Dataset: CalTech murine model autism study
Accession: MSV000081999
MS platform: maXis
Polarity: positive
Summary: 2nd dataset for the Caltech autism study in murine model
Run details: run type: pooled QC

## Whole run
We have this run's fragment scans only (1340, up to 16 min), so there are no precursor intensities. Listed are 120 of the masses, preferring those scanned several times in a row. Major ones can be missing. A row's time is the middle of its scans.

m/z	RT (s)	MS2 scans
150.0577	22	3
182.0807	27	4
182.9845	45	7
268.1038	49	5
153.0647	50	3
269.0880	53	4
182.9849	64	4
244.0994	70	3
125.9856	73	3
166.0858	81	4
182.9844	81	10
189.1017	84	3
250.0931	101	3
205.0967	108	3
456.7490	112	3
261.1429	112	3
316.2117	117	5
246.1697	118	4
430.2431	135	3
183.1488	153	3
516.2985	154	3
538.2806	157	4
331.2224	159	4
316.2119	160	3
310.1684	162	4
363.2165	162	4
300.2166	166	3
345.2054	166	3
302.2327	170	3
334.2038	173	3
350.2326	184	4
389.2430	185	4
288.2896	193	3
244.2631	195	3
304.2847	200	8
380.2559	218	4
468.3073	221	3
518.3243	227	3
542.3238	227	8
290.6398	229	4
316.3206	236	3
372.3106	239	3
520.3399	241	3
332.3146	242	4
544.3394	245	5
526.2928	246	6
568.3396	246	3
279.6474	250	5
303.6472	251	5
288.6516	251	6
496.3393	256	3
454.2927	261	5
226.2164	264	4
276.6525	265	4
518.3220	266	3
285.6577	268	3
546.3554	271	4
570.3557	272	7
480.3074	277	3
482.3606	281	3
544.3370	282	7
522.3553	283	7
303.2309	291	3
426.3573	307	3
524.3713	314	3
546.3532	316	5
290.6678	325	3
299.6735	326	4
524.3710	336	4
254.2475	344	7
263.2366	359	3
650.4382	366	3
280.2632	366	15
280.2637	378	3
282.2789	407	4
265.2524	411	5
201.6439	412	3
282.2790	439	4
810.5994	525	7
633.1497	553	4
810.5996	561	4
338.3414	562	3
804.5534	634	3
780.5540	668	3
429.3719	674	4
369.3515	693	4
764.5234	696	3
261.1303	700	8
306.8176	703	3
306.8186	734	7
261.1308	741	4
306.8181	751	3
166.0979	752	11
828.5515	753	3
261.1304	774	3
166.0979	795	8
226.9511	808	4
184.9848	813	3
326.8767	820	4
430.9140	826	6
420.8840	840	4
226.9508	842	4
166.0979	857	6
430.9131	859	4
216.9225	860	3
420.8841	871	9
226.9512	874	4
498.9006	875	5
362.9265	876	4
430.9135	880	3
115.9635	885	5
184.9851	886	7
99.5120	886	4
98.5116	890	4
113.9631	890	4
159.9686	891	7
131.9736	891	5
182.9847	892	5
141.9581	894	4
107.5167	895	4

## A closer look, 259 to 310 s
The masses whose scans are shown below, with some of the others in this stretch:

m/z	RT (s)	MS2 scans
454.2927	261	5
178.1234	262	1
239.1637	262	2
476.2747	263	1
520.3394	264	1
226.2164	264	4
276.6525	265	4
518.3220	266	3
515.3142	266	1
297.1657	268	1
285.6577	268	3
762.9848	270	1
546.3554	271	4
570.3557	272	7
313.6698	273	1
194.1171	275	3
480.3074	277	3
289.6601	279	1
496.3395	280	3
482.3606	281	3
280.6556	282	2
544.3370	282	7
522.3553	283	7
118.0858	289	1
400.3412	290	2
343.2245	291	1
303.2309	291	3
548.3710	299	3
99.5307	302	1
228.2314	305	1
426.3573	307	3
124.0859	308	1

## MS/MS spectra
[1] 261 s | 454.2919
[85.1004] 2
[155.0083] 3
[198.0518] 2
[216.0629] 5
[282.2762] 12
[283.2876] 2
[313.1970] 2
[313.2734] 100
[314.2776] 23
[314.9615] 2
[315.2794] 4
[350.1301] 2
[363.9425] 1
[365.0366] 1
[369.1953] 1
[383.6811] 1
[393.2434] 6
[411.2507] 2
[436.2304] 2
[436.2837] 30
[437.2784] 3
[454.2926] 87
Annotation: LPE 16:0, C21H44NO7P, [M+H]+; lysophosphatidylethanolamine by its class-specific fragments.
Annotated peaks:
  454.2926 C21H45NO7P+ (precursor)
  436.2837 C21H43NO6P+ (H2O lost)
  313.2734 C19H37O3+
  216.0629 C5H15NO6P+

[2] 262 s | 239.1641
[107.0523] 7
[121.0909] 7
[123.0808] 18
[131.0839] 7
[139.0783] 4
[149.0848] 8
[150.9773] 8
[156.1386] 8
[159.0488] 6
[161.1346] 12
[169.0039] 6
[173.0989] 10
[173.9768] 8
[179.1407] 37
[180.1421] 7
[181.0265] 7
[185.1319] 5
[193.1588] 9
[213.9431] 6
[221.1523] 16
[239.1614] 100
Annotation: Precursor loses H2O to 221.1523, CH2O2 to 193.1588, 3 H2O to 185.1319.

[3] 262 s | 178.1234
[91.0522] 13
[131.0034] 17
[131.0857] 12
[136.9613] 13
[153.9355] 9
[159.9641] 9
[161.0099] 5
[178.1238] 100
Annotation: Best ion formula, uncertain: C11H16NO+. A better scan would help confirm this.

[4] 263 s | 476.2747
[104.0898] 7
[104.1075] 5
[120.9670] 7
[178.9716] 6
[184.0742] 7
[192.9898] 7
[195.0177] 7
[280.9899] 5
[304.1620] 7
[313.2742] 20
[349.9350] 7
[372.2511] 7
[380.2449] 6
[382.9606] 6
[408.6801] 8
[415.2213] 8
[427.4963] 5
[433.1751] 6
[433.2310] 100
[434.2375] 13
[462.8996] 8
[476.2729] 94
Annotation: Comes out with scan 1, and the two masses fit one molecule, C21H44NO7P, as [M+H]+ there and [M+Na]+ here. Likely the lipid LPE 16:0 (C21H44NO7P, [M+Na]+).
Annotated peaks:
  476.2729 C21H44NNaO7P+ (precursor)
  433.2310 C19H39NaO7P+ (C2H5N lost)
  415.2213 C19H37NaO6P+ (C2H7NO lost)
  313.2742 C19H37O3+
  304.1620 C12H28NNaO4P+
  178.9716 C2H5NaO6P+
  120.9670 C2H2O4P+
  104.1075 C5H14NO+

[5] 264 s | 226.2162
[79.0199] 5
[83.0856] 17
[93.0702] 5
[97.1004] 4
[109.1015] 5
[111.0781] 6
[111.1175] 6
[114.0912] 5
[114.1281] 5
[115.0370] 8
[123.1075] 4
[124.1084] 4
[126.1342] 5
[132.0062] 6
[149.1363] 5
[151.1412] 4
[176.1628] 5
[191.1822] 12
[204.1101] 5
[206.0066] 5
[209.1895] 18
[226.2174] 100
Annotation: Ion C14H28NO+, likely [M+H]+ of C14H27NO; structure open.

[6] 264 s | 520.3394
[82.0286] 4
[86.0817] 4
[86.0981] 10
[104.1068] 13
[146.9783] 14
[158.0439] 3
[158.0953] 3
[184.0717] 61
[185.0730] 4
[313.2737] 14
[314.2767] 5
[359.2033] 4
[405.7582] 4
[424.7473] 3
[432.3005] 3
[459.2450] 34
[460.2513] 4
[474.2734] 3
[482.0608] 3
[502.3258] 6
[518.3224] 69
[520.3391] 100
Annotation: Composition C26H51NO7P+; not identified further.

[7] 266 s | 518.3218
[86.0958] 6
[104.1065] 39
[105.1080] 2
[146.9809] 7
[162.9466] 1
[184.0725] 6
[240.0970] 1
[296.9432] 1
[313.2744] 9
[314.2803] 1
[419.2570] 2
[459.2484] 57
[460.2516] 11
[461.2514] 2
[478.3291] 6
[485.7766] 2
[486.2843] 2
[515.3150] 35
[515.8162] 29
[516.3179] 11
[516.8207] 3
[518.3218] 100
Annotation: Likely the lipid LPC 16:0 (C24H50NO7P, [M+Na]+).
Annotated peaks:
  459.2484 C21H41NaO7P+ (C3H9N lost)
  313.2744 C19H37O3+
  146.9809 C2H5NaO4P+
  104.1065 C5H14NO+
  86.0958 C5H12N+

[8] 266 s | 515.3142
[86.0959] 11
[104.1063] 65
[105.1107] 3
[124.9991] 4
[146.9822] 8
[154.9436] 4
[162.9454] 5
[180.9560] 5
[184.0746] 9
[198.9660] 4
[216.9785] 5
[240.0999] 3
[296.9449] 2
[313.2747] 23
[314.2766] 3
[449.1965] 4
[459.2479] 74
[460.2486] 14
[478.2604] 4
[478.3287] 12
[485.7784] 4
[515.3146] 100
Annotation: By mass alone: 104.1063 C5H14NO+, 86.0959 C5H12N+. Possible markers: 104.1063 (choline).

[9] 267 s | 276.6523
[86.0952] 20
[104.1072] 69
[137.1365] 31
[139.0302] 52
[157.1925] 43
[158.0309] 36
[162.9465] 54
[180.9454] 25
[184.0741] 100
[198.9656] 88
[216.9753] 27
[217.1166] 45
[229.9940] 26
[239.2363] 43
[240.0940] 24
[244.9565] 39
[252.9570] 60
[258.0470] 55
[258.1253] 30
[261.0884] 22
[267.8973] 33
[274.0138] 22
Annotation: Not annotated.

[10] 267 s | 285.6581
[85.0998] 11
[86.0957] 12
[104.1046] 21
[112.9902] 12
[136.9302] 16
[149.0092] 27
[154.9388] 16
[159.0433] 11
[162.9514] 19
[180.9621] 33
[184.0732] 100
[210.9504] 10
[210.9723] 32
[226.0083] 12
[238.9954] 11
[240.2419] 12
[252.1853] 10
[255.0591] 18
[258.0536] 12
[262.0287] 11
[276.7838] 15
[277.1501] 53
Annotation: By mass alone: 85.0998 C6H13+.

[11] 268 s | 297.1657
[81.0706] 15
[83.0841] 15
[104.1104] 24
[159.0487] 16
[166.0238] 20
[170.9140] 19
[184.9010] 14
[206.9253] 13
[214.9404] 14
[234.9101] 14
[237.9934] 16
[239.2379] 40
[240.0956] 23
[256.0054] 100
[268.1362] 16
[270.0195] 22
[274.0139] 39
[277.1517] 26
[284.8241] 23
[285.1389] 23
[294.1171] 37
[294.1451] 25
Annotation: By mass alone: 83.0841 C6H11+, 81.0706 C6H9+.

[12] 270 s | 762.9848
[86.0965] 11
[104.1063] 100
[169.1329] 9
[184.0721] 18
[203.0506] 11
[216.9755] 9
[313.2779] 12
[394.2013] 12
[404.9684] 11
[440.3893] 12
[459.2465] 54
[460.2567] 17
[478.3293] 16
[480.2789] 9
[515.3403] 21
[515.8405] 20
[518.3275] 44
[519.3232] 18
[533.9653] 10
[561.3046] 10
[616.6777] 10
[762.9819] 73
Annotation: By mass alone: 104.1063 C5H14NO+, 86.0965 C5H12N+. Possible markers: 104.1063 (choline).

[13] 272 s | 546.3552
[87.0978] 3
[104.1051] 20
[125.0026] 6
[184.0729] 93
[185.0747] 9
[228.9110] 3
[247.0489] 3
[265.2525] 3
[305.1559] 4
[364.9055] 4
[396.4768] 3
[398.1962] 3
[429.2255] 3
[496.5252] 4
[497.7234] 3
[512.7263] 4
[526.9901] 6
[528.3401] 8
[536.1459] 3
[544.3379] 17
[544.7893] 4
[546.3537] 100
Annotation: Best ion formula, uncertain: C28H53NO7P+. Likely class: Glycerophospholipids.
Annotated peaks:
  546.3537 C28H53NO7P+ (precursor)
  528.3401 C28H51NO6P+ (H2O lost)
  184.0729 C5H15NO4P+

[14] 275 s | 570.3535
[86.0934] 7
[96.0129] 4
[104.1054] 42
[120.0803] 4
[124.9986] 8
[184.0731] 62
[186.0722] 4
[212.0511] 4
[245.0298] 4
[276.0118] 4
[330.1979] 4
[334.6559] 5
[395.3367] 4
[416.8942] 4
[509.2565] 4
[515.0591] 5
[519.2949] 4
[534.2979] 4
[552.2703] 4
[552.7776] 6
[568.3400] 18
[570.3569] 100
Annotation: Likely the lipid LPC 22:5 (C30H52NO7P, [M+H]+).
Annotated peaks:
  570.3569 C30H53NO7P+ (precursor)
  184.0731 C5H15NO4P+
  124.9986 C2H6O4P+
  120.0803 C8H10N+
  104.1054 C5H14NO+

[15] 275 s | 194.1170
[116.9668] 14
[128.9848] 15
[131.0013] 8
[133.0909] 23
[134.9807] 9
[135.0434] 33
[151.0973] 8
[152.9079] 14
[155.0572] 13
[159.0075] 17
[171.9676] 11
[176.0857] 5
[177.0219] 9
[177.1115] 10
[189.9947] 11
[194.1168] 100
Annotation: Best ion formula, uncertain: C11H16NO2+.

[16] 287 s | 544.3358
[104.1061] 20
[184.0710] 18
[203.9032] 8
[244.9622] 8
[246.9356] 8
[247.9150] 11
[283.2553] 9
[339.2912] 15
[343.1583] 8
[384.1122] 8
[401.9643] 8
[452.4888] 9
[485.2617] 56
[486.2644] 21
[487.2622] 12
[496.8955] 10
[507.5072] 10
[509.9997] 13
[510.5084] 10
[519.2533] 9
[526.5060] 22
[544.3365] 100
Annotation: Best ion formula, uncertain: C26H52NNaO7P+.

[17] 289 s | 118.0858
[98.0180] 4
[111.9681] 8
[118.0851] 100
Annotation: Best ion formula, uncertain: C5H12NO2+. A better scan would help confirm this.

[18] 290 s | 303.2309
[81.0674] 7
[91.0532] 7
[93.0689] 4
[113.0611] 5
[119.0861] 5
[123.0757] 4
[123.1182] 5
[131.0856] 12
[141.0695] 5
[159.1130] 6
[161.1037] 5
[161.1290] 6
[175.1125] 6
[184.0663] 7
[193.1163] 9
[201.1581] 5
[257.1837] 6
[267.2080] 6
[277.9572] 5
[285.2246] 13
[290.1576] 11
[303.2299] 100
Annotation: Composition C20H31O2+; not identified further.

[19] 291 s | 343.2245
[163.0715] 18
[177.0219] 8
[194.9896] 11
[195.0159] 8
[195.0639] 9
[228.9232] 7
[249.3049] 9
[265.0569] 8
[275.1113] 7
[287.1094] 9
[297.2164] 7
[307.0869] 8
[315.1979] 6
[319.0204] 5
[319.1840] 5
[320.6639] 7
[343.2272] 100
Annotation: Best ion formula, uncertain: C22H31O3+. Possibly formed in the source.

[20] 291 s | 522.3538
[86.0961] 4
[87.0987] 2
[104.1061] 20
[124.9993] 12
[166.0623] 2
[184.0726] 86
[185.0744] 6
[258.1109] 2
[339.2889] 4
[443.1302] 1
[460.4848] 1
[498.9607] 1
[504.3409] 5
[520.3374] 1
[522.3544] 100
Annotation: lysophosphatidylcholine; LPC 18:1; C26H52NO7P; [M+H]+.
Annotated peaks:
  522.3544 C26H53NO7P+ (precursor)
  504.3409 C26H51NO6P+ (H2O lost)
  339.2889 C21H39O3+
  184.0726 C5H15NO4P+
  124.9993 C2H6O4P+
  104.1061 C5H14NO+
  86.0961 C5H12N+

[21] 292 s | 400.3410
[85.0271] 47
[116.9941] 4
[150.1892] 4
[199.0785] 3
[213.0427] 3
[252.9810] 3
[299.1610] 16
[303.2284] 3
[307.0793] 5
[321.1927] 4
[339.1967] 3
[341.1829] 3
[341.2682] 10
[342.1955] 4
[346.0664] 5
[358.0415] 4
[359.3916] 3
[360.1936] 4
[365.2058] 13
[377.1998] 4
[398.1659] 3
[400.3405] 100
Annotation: Composition C23H46NO4+; not identified further. Likely class: Fatty Acyls.
Annotated peaks:
  400.3405 C23H46NO4+ (precursor)
  341.2682 C20H37O4+ (C3H9N lost)
  85.0271 C4H5O2+

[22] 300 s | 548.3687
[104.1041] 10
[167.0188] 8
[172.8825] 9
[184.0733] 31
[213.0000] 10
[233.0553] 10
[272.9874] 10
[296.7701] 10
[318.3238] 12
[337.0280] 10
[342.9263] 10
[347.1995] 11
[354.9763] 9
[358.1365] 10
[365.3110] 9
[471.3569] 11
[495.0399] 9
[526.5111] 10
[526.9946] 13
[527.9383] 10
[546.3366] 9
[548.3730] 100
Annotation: Tentatively the lipid LPC 20:2 (C28H54NO7P, [M+H]+).

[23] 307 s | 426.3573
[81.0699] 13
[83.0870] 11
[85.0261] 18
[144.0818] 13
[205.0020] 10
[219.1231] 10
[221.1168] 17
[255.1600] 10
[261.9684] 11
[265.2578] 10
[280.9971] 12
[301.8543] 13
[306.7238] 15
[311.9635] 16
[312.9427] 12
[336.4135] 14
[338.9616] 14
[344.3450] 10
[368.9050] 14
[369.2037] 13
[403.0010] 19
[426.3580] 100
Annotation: Composition C25H48NO4+; not identified further. A better scan would help confirm this. Some main peaks are unassigned, so the spectrum may be mixed.

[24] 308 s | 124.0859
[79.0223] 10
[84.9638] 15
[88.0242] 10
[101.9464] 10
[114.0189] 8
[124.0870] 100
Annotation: Best ion formula, uncertain: C6H10N3+. A better scan would help confirm this.

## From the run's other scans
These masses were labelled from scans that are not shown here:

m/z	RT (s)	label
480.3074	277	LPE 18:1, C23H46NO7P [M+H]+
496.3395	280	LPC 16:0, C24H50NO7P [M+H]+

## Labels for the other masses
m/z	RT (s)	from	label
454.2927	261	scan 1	LPE 16:0, C21H44NO7P [M+H]+
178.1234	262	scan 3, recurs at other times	tentatively C11H16NO+ (perhaps background, or a peak's tail)
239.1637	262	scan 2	unknown
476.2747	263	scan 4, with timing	probably [M+Na]+ of the molecule that gives 454.2927 (LPE 16:0)
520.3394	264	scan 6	probably C26H51NO7P+
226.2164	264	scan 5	probably C14H27NO [M+H]+
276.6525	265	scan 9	unknown
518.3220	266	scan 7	likely LPC 16:0, C24H50NO7P [M+Na]+
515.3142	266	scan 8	unknown
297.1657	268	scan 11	unknown
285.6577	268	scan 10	unknown
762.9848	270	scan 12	unknown
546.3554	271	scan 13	tentatively C28H53NO7P+
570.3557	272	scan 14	likely LPC 22:5, C30H52NO7P [M+H]+
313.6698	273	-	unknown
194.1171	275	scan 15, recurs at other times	tentatively C11H16NO2+ (perhaps background, or a peak's tail)
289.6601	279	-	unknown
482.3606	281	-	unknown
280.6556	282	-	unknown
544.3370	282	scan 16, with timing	probably [M+Na]+ of the molecule that gives 522.3553 (LPC 18:1)
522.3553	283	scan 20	LPC 18:1, C26H52NO7P [M+H]+
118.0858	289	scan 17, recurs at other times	tentatively C5H12NO2+ (perhaps background, or a peak's tail)
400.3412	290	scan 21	C23H46NO4+
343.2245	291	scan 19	tentatively C22H31O3+
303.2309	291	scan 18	probably C20H31O2+
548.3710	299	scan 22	tentatively LPC 20:2, C28H54NO7P [M+H]+
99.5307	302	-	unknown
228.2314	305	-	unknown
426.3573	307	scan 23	probably C25H48NO4+ (the spectrum may be mixed)
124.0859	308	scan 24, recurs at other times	tentatively C6H10N3+ (perhaps background, or a peak's tail)

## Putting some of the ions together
- At 261 s, 2 masses probably come from one molecule, LPE 16:0 (C21H44NO7P): 454.2927 [M+H]+ and 476.2747 [M+Na]+.
- At 283 s, 2 masses probably come from one molecule, LPC 18:1 (C26H52NO7P): 522.3553 [M+H]+ and 544.3370 [M+Na]+.